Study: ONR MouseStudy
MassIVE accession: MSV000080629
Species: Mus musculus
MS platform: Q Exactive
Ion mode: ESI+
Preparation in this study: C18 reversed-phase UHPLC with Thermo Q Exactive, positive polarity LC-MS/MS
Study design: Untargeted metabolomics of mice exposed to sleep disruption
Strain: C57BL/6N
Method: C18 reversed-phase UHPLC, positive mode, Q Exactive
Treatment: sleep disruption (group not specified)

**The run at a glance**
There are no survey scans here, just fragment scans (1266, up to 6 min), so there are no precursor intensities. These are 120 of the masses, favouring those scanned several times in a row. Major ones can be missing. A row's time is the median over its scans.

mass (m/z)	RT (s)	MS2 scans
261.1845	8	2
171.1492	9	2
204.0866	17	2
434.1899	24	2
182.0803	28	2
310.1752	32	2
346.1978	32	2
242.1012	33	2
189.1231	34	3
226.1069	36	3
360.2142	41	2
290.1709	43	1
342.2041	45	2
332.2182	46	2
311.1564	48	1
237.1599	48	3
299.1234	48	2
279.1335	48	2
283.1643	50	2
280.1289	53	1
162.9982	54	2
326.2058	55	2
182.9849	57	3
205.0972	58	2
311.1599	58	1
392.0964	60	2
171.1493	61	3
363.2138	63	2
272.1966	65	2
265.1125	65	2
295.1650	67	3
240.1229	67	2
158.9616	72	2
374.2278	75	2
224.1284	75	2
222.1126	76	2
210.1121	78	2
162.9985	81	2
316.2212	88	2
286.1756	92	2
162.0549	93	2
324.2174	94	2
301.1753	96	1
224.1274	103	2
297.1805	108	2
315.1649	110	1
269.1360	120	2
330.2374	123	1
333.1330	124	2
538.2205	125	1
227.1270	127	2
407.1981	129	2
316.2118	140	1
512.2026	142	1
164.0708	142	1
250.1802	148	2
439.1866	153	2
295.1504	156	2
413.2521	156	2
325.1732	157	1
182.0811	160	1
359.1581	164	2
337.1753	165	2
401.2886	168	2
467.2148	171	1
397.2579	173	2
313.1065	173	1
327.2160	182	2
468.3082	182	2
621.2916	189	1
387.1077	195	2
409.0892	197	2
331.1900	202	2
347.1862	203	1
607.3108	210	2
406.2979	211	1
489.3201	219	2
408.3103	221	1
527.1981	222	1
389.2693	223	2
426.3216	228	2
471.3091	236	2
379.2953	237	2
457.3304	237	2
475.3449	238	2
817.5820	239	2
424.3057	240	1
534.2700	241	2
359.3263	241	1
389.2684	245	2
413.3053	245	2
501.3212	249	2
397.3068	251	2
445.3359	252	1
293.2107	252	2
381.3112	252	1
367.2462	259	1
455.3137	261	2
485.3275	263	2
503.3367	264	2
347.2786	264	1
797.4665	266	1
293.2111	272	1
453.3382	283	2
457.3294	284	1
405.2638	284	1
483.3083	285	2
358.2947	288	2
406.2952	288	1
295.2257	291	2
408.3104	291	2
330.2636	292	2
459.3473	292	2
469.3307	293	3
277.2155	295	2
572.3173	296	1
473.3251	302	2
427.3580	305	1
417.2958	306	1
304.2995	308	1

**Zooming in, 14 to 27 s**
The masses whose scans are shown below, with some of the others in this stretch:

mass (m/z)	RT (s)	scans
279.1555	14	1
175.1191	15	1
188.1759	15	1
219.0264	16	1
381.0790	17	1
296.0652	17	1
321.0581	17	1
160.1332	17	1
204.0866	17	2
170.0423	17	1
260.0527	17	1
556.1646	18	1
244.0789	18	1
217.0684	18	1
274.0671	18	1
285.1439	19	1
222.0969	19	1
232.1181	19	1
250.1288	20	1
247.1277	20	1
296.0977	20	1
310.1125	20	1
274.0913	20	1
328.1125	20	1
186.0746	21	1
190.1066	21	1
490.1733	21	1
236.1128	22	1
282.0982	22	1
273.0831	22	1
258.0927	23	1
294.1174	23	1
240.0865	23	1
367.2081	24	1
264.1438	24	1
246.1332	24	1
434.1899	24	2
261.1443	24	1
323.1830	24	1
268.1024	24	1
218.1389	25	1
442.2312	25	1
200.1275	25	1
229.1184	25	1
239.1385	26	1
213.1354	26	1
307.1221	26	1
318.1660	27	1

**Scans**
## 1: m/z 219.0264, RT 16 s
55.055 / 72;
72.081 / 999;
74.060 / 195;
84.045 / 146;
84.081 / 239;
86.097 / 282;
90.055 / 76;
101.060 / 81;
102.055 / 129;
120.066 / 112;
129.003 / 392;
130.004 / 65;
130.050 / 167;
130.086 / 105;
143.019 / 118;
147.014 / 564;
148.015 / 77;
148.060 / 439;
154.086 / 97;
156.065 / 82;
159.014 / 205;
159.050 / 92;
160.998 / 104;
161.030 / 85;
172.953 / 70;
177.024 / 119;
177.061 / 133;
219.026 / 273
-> By mass alone: 130.050 C5H8NO3+, 102.055 C4H8NO2+, 90.055 C3H8NO2+, 84.045 C4H6NO+, 74.060 C3H8NO+.

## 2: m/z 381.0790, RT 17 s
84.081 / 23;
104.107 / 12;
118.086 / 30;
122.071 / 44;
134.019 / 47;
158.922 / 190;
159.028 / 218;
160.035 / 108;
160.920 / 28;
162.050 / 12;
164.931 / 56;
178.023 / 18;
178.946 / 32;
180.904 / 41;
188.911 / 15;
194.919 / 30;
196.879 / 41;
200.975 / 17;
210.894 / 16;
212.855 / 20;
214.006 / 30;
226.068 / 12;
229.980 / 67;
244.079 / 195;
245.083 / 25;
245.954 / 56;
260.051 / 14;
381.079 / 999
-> By mass alone: 118.086 C5H12NO2+, 104.107 C5H14NO+, 84.081 C5H10N+.

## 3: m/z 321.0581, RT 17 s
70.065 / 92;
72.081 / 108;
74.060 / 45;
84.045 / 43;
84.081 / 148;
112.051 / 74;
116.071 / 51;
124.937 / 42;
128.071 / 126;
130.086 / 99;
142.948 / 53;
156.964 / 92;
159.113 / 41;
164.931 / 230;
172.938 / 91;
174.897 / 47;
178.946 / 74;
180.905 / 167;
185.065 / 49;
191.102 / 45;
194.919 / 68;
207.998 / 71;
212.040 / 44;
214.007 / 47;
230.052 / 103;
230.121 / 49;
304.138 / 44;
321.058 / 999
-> By mass alone: 128.071 C6H10NO2+, 116.071 C5H10NO2+, 84.081 C5H10N+, 84.045 C4H6NO+, 74.060 C3H8NO+, 72.081 C4H10N+, 70.065 C4H8N+.

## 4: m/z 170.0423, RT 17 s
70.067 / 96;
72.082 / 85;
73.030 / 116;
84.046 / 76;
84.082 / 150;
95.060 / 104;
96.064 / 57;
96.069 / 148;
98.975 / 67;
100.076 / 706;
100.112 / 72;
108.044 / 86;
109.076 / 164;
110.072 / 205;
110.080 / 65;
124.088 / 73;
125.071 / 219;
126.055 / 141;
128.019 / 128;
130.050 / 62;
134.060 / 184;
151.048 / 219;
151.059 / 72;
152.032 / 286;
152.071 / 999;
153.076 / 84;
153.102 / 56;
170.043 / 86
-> The ion is C5H9NNaO4+. Much of the strong signal is not assigned to this ion.

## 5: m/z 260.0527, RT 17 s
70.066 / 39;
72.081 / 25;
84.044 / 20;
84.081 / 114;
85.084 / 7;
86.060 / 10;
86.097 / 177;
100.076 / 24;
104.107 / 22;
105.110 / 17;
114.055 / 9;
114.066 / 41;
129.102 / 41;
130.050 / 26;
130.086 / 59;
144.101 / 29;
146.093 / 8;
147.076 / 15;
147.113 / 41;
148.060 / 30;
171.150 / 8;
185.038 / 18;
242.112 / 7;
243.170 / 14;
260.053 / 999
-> Likely N-acetylglucosamine, CC(=O)NC1C(O)OC(CO)C(O)C1O or a close isomer (C8H15NO6, [M+K]+). (p = 0.71). Class: Organooxygen compounds. This ion alone may not settle the call.
Peaks:
70.066: C4H8N+
72.081: C4H10N+
84.044: C4H6NO+
84.081: C5H10N+
86.060: C4H8NO+
86.097: C5H12N+
100.076: C5H10NO+
104.107: C5H14NO+
114.055: C5H8NO2+
130.050: C5H8NO3+
130.086: C6H12NO2+
148.060: C5H10NO4+
260.053: precursor

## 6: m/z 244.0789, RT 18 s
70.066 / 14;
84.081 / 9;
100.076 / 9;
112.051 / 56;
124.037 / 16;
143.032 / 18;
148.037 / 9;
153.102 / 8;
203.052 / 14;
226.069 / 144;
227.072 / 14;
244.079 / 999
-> Elutes with scan 5, and the two masses fit one molecule, C8H15NO6, as [M+K]+ there and [M+Na]+ here. [M+Na]+ of C8H15NO6; a weak lead is N-acetylglucosamine, CC(=O)NC1C(O)OC(CO)C(O)C1O or something close to it. (p = 0.55). Class: Organooxygen compounds.
Peaks:
70.066: C4H8N+
84.081: C5H10N+
100.076: C5H10NO+
124.037: C4H7NNaO2+
143.032: C4H8NaO4+
203.052: C6H12NaO6+ (loss of C2H3N)
226.069: C8H13NNaO5+ (loss of H2O)
244.079: precursor
Ranked candidates for C8H15NO6 [M+Na]+:
N-acetylglucosamine, CC(=O)NC1C(O)OC(CO)C(O)C1O, p=36%
N-Acetyl-D-Mannosamine, CC(=O)NC(C=O)C(O)C(O)C(O)CO, p=12%
other, p=52%

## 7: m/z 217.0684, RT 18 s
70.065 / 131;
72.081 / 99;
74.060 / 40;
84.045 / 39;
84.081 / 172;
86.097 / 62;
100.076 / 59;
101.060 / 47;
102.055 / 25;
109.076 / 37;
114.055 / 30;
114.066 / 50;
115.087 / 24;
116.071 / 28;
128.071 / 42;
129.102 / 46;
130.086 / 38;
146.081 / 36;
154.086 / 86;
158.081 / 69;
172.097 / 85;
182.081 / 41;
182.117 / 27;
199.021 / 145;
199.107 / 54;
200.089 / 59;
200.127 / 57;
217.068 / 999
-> By mass alone: 114.066 C4H8N3O+, 114.055 C5H8NO2+, 109.076 C6H9N2+, 101.060 C5H9O2+, 84.045 C4H6NO+, 74.060 C3H8NO+, 70.065 C4H8N+.

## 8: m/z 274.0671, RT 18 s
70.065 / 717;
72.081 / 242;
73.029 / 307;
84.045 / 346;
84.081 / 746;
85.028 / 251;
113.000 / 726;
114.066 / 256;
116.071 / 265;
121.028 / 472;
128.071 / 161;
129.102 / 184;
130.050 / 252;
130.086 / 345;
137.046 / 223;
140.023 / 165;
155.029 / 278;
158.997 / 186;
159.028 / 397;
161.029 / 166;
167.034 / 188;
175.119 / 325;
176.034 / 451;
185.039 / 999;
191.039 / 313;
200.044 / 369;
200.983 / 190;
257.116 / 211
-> By mass alone: 130.050 C5H8NO3+, 116.071 C5H10NO2+, 85.028 C4H5O2+, 84.081 C5H10N+, 84.045 C4H6NO+, 73.029 C3H5O2+, 72.081 C4H10N+, 70.065 C4H8N+.

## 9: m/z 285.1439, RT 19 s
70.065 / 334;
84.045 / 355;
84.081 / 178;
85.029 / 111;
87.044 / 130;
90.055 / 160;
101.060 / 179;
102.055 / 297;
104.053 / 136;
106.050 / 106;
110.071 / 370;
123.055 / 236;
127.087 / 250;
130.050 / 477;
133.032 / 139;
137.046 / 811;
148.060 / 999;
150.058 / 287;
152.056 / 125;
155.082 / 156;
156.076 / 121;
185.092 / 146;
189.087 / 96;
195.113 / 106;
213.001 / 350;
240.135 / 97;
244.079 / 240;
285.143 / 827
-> Tentative composition C13H21N2O5+. A better scan would help confirm this. (p = 0.76).
Peaks:
70.065: C4H8N+
84.045: C4H6NO+
84.081: C5H10N+
85.029: C4H5O2+
87.044: C4H7O2+
90.055: C3H8NO2+
101.060: C5H9O2+
102.055: C4H8NO2+
106.050: C3H8NO3+
123.055: C6H7N2O+
127.087: C6H11N2O+
130.050: C5H8NO3+
148.060: C5H10NO4+
152.056: C4H10NO5+
155.082: C7H11N2O2+
185.092: C8H13N2O3+
189.087: C7H13N2O4+ (loss of C6H8O)
195.113: C10H15N2O2+ (loss of C3H6O3)
285.143: precursor

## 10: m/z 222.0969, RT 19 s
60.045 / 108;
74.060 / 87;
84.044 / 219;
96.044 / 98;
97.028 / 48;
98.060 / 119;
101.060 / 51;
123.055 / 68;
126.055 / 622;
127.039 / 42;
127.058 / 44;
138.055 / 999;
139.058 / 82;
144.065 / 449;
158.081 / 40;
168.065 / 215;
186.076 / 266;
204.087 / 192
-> Appears at about the same time as scan 5, and the two masses fit one molecule, C8H15NO6, as [M+K]+ there and [M+H]+ here. Putatively N-acetylglucosamine (C8H15NO6, [M+H]+): CC(=O)NC1C(O)OC(CO)C(O)C1O Alternative with the same formula: N-Acetyl-D-Mannosamine (CC(=O)NC(C=O)C(O)C(O)C(O)CO). Belongs to Organic oxygen compounds > Organooxygen compounds.
Peaks:
60.045: C2H6NO+
84.044: C4H6NO+
96.044: C5H6NO+
97.028: C5H5O2+
98.060: C5H8NO+
126.055: C6H8NO2+
127.039: C6H7O3+
138.055: C7H8NO2+
144.065: C6H10NO3+ (loss of C2H6O3)
168.065: C8H10NO3+ (loss of 3 H2O)
186.076: C8H12NO4+ (loss of 2 H2O)
204.087: C8H14NO5+ (loss of H2O)

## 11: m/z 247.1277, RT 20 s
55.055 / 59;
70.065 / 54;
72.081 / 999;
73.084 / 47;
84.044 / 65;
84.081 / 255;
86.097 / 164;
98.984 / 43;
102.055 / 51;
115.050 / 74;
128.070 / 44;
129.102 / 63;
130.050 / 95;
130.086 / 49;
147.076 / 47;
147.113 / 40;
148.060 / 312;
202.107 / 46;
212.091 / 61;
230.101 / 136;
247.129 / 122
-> Likely formula C10H18N2O5 ([M+H]+, ion C10H19N2O5+). A better scan would help confirm this. (p = 0.74).
Peaks:
55.055: C4H7+
70.065: C4H8N+
72.081: C4H10N+
84.044: C4H6NO+
84.081: C5H10N+
86.097: C5H12N+
102.055: C4H8NO2+
115.050: C4H7N2O2+
128.070: C6H10NO2+
129.102: C6H13N2O+
130.050: C5H8NO3+
130.086: C6H12NO2+
147.076: C5H11N2O3+
147.113: C6H15N2O2+
148.060: C5H10NO4+ (loss of C5H9NO)
202.107: C9H16NO4+ (loss of CH3NO)
212.091: C10H14NO4+ (loss of H2O + NH3)
230.101: C10H16NO5+ (loss of NH3)
247.129: precursor

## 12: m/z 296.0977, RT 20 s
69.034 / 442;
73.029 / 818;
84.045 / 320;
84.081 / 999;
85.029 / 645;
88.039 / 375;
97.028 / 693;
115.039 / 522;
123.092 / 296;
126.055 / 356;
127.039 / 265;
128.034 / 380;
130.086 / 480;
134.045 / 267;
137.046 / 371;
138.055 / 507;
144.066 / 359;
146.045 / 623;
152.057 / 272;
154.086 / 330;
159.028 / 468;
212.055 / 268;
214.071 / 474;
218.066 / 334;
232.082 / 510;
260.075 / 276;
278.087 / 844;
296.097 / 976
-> Likely formula C10H17NO9 ([M+H]+, ion C10H18NO9+). (p = 0.96).
Peaks:
69.034: C4H5O+
73.029: C3H5O2+
84.045: C4H6NO+
84.081: C5H10N+
85.029: C4H5O2+
88.039: C3H6NO2+
97.028: C5H5O2+
115.039: C5H7O3+
126.055: C6H8NO2+
127.039: C6H7O3+
128.034: C5H6NO3+
130.086: C6H12NO2+
134.045: C4H8NO4+
138.055: C7H8NO2+
144.066: C6H10NO3+
146.045: C5H8NO4+
154.086: C8H12NO2+
212.055: C9H10NO5+
214.071: C9H12NO5+
218.066: C8H12NO6+ (loss of C2H6O3)
232.082: C9H14NO6+ (loss of CH2O2 + H2O)
260.075: C10H14NO7+ (loss of 2 H2O)
278.087: C10H16NO8+ (loss of H2O)
296.097: precursor
Ranked candidates for C10H17NO9 [M+H]+:
O=C(O)CC(NCC1(O)OC(CO)C(O)C1O)C(=O)O, p=20%
O=C(O)CC(NCC(=O)C(O)C(O)C(O)CO)C(=O)O, p=10%
other, p=70%

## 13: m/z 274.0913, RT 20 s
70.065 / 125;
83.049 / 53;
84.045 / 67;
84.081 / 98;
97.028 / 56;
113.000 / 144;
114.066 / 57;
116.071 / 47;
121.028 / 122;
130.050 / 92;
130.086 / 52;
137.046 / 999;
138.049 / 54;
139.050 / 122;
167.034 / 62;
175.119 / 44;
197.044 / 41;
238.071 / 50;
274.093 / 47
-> Tentative composition C9H17NNaO7+. This ion alone may not settle the call.

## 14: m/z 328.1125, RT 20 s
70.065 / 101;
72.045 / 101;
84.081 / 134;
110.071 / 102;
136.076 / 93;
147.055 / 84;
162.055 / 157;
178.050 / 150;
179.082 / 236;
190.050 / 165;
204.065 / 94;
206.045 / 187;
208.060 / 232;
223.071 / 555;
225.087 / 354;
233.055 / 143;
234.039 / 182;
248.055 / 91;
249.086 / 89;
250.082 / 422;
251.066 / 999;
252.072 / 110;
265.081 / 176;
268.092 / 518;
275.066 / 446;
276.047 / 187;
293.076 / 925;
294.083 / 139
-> Reads as metal adduct ion. (p = 0.56)

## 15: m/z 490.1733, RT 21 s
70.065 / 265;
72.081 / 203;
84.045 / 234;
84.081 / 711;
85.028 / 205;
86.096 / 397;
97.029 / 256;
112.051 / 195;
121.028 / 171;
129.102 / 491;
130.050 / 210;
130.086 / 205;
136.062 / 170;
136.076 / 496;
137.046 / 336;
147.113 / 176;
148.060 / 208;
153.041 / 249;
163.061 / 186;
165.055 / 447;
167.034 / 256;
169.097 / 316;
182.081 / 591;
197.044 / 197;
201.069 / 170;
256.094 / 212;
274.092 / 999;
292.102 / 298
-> By mass alone: 169.097 C8H13N2O2+, 147.113 C6H15N2O2+, 130.086 C6H12NO2+, 130.050 C5H8NO3+, 97.029 C5H5O2+, 86.096 C5H12N+, 85.028 C4H5O2+, 84.081 C5H10N+, 84.045 C4H6NO+, 72.081 C4H10N+, 70.065 C4H8N+.

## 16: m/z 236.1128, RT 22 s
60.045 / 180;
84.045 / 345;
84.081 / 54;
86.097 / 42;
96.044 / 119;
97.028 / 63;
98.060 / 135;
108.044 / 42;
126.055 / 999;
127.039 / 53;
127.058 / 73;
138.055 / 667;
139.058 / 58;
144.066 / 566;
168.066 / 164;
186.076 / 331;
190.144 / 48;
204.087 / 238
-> Likely Methyl 2-acetamido-2-deoxy-glucopyranoside, COC1OC(CO)C(O)C(O)C1NC(C)=O or a close isomer (C9H17NO6, [M+H]+). (p = 0.84). Class: Organooxygen compounds.
Peaks:
60.045: C2H6NO+
84.045: C4H6NO+
84.081: C5H10N+
86.097: C5H12N+
96.044: C5H6NO+
97.028: C5H5O2+
98.060: C5H8NO+
108.044: C6H6NO+
126.055: C6H8NO2+
127.039: C6H7O3+
138.055: C7H8NO2+
144.066: C6H10NO3+ (loss of C3H8O3)
168.066: C8H10NO3+
186.076: C8H12NO4+
204.087: C8H14NO5+ (loss of CH4O)
Ranked candidates for C9H17NO6 [M+H]+:
Methyl 2-acetamido-2-deoxy-glucopyranoside, COC1OC(CO)C(O)C(O)C1NC(C)=O, p=30%
COC1OC(CO)C(O)C(NC(C)=O)C1O, p=4%
COC1OC(C(O)CO)C(O)C1NC(C)=O, p=3%
other, p=63%

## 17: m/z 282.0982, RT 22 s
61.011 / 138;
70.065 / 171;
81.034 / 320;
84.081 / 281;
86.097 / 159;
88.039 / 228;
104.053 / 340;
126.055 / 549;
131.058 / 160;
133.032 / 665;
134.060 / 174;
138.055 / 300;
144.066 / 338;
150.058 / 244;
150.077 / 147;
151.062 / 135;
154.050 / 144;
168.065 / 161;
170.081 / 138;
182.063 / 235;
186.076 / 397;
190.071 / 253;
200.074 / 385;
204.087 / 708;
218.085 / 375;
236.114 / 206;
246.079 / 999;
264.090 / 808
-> Likely formula C10H19NO6S ([M+H]+, ion C10H20NO6S+). (p = 0.82).
Peaks:
61.011: C2H5S+
70.065: C4H8N+
81.034: C5H5O+
84.081: C5H10N+
86.097: C5H12N+
88.039: C3H6NO2+
104.053: C4H10NS+
126.055: C6H8NO2+
133.032: C5H9O2S+
134.060: C8H8NO+
138.055: C7H8NO2+
144.066: C6H10NO3+
150.058: C5H12NO2S+
150.077: C5H12NO4+
154.050: C7H8NO3+
168.065: C8H10NO3+
170.081: C8H12NO3+
182.063: C9H12NOS+
186.076: C8H12NO4+
190.071: C7H12NO5+ (loss of C3H8OS)
200.074: C9H14NO2S+
204.087: C8H14NO5+ (loss of C2H6OS)
218.085: C9H16NO3S+ (loss of CH2O2 + H2O)
236.114: C9H18NO6+ (loss of CH2S)
246.079: C10H16NO4S+ (loss of 2 H2O)
264.090: C10H18NO5S+ (loss of H2O)
Ranked candidates for C10H19NO6S [M+H]+:
CSCCC(NCC(=O)C(O)C(O)CO)C(=O)O, p=11%
other, p=89%

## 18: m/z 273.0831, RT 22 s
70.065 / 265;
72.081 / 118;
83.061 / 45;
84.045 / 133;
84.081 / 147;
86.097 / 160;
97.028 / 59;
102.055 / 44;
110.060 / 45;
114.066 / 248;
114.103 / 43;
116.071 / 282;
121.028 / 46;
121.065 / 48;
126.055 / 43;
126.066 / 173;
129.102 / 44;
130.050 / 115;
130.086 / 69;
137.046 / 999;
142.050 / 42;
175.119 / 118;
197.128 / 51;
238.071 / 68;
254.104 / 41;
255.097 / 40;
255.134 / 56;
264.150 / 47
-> Tentative composition C10H9N8O2+. A better scan would help confirm this.

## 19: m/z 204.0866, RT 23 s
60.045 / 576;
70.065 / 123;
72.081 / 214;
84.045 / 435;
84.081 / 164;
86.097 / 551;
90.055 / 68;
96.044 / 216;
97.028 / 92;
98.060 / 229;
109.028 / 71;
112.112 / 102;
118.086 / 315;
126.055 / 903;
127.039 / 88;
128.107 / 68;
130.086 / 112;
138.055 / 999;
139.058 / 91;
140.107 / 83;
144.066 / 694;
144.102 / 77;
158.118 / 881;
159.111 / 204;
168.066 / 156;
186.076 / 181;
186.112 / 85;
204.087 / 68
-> The ion is C8H14NO5+. A better scan would help confirm this. (p = 0.98).
Peaks:
60.045: C2H6NO+
70.065: C4H8N+
72.081: C4H10N+
84.045: C4H6NO+
84.081: C5H10N+
86.097: C5H12N+
90.055: C3H8NO2+
96.044: C5H6NO+
97.028: C5H5O2+
98.060: C5H8NO+
109.028: C6H5O2+
118.086: C5H12NO2+ (loss of C3H2O3)
126.055: C6H8NO2+ (loss of C2H6O3)
127.039: C6H7O3+ (loss of C2H7NO2)
130.086: C6H12NO2+ (loss of C2H2O3)
138.055: C7H8NO2+
144.066: C6H10NO3+ (loss of C2H4O2)
168.066: C8H10NO3+ (loss of 2 H2O)
186.076: C8H12NO4+ (loss of H2O)
204.087: precursor

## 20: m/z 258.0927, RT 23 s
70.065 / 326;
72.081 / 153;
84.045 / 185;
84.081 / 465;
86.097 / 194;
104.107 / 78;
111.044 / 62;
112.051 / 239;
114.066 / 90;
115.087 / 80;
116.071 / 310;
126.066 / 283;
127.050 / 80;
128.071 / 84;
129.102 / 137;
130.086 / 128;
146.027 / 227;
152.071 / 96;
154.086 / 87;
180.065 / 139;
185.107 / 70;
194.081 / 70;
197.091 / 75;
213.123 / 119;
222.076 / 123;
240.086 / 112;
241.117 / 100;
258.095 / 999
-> By mass alone: 154.086 C8H12NO2+, 152.071 C8H10NO2+, 116.071 C5H10NO2+, 115.087 C5H11N2O+, 86.097 C5H12N+, 84.081 C5H10N+, 84.045 C4H6NO+, 72.081 C4H10N+, 70.065 C4H8N+.

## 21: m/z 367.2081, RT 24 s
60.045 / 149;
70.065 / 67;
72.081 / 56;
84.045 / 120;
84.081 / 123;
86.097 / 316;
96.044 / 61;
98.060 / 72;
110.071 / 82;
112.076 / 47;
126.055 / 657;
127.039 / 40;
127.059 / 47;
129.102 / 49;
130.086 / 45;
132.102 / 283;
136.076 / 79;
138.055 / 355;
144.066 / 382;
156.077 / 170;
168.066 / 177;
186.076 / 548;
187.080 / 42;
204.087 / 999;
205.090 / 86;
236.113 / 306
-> Tentative formulas, best first: C15H31N2O8+, score 0.09. By mass alone: 144.066 C6H10NO3+, 136.076 C8H10NO+, 98.060 C5H8NO+, 96.044 C5H6NO+, 86.097 C5H12N+, 84.081 C5H10N+, 84.045 C4H6NO+, 72.081 C4H10N+, 70.065 C4H8N+, 60.045 C2H6NO+.

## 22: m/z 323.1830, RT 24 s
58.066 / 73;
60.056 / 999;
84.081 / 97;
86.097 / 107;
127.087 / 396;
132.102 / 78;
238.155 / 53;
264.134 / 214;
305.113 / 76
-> Tentative composition C14H23N6O3+. (p = 0.58).
Peaks:
58.066: C3H8N+
84.081: C5H10N+
86.097: C5H12N+
127.087: C6H11N2O+
132.102: C6H14NO2+
238.155: C12H20N3O2+ (loss of C2H3N3O)
264.134: C13H18N3O3+ (loss of CH5N3)

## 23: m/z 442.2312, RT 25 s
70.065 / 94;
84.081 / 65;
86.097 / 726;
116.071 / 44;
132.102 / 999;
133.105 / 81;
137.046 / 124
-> By mass alone: 86.097 C5H12N+, 84.081 C5H10N+, 70.065 C4H8N+.

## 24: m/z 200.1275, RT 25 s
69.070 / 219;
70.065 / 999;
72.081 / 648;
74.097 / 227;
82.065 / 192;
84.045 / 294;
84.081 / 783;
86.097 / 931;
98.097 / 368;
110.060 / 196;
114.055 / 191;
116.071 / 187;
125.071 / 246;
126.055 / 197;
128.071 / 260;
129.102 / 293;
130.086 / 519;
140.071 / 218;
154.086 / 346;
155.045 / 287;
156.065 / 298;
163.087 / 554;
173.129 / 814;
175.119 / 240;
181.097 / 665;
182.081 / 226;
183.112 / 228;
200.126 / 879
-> Neutral losses: C2H6O to 154.086. By mass alone: 140.071 C7H10NO2+, 116.071 C5H10NO2+, 114.055 C5H8NO2+, 98.097 C6H12N+, 86.097 C5H12N+, 84.081 C5H10N+, 84.045 C4H6NO+, 82.065 C5H8N+, 74.097 C4H12N+, 72.081 C4H10N+, 70.065 C4H8N+, 69.070 C5H9+.

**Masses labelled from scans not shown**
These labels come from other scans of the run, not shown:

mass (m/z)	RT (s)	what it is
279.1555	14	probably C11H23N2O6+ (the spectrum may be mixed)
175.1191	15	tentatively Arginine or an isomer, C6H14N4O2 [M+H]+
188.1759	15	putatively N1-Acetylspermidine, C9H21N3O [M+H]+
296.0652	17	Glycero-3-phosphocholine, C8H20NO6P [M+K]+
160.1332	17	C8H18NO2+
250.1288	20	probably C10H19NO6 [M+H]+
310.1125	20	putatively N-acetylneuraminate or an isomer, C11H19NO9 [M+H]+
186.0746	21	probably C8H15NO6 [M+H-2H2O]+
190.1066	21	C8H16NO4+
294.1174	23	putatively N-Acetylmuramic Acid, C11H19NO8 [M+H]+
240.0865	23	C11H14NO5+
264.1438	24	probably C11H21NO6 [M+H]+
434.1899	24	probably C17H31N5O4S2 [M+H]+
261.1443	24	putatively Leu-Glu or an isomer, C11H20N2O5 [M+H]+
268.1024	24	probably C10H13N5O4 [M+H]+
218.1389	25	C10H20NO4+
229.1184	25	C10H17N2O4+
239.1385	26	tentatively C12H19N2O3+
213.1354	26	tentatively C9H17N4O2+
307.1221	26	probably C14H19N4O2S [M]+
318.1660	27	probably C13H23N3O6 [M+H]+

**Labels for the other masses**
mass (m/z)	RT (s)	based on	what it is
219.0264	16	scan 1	not assigned
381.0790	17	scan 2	not assigned
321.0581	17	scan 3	not assigned
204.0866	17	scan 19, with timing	probably [M+H-H2O]+ of the molecule that gives 222.0969 (putatively N-acetylglucosamine or an isomer)
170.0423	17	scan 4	probably C5H9NNaO4+ (the spectrum may be mixed)
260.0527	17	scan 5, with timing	probably [M+K]+ of the molecule that gives 222.0969 (putatively N-acetylglucosamine or an isomer)
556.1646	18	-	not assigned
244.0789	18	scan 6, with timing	probably [M+Na]+ of the molecule that gives 222.0969 (putatively N-acetylglucosamine or an isomer)
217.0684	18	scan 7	not assigned
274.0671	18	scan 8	not assigned
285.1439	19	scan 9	tentatively C13H21N2O5+
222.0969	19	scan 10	putatively N-acetylglucosamine or an isomer, C8H15NO6 [M+H]+
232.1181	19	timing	probably [M+H-H2O]+ of the molecule that gives 250.1288 (C10H19NO6)
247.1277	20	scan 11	probably C10H18N2O5 [M+H]+
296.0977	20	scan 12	probably C10H17NO9 [M+H]+
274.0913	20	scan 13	tentatively C9H17NNaO7+
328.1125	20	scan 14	probably a metal adduct ion
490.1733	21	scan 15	not assigned
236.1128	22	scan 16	likely Methyl 2-acetamido-2-deoxy-glucopyranoside or an isomer, C9H17NO6 [M+H]+
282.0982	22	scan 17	probably C10H19NO6S [M+H]+
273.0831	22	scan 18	tentatively C10H9N8O2+
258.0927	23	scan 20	not assigned
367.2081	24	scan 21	not assigned
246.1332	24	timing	probably [M+H-H2O]+ of the molecule that gives 264.1438 (C11H21NO6)
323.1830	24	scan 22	tentatively C14H23N6O3+
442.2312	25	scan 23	not assigned
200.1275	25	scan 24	not assigned

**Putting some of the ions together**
- At 19 s, 4 masses probably come from one molecule, putatively N-acetylglucosamine or an isomer (C8H15NO6): 222.0969 [M+H]+, 244.0789 [M+Na]+, 260.0527 [M+K]+ and 204.0866 [M+H-H2O]+.
- At 20 s, 2 masses probably come from one molecule, C10H19NO6: 250.1288 [M+H]+ and 232.1181 [M+H-H2O]+.
- At 24 s, 2 masses probably come from one molecule, C11H21NO6: 264.1438 [M+H]+ and 246.1332 [M+H-H2O]+.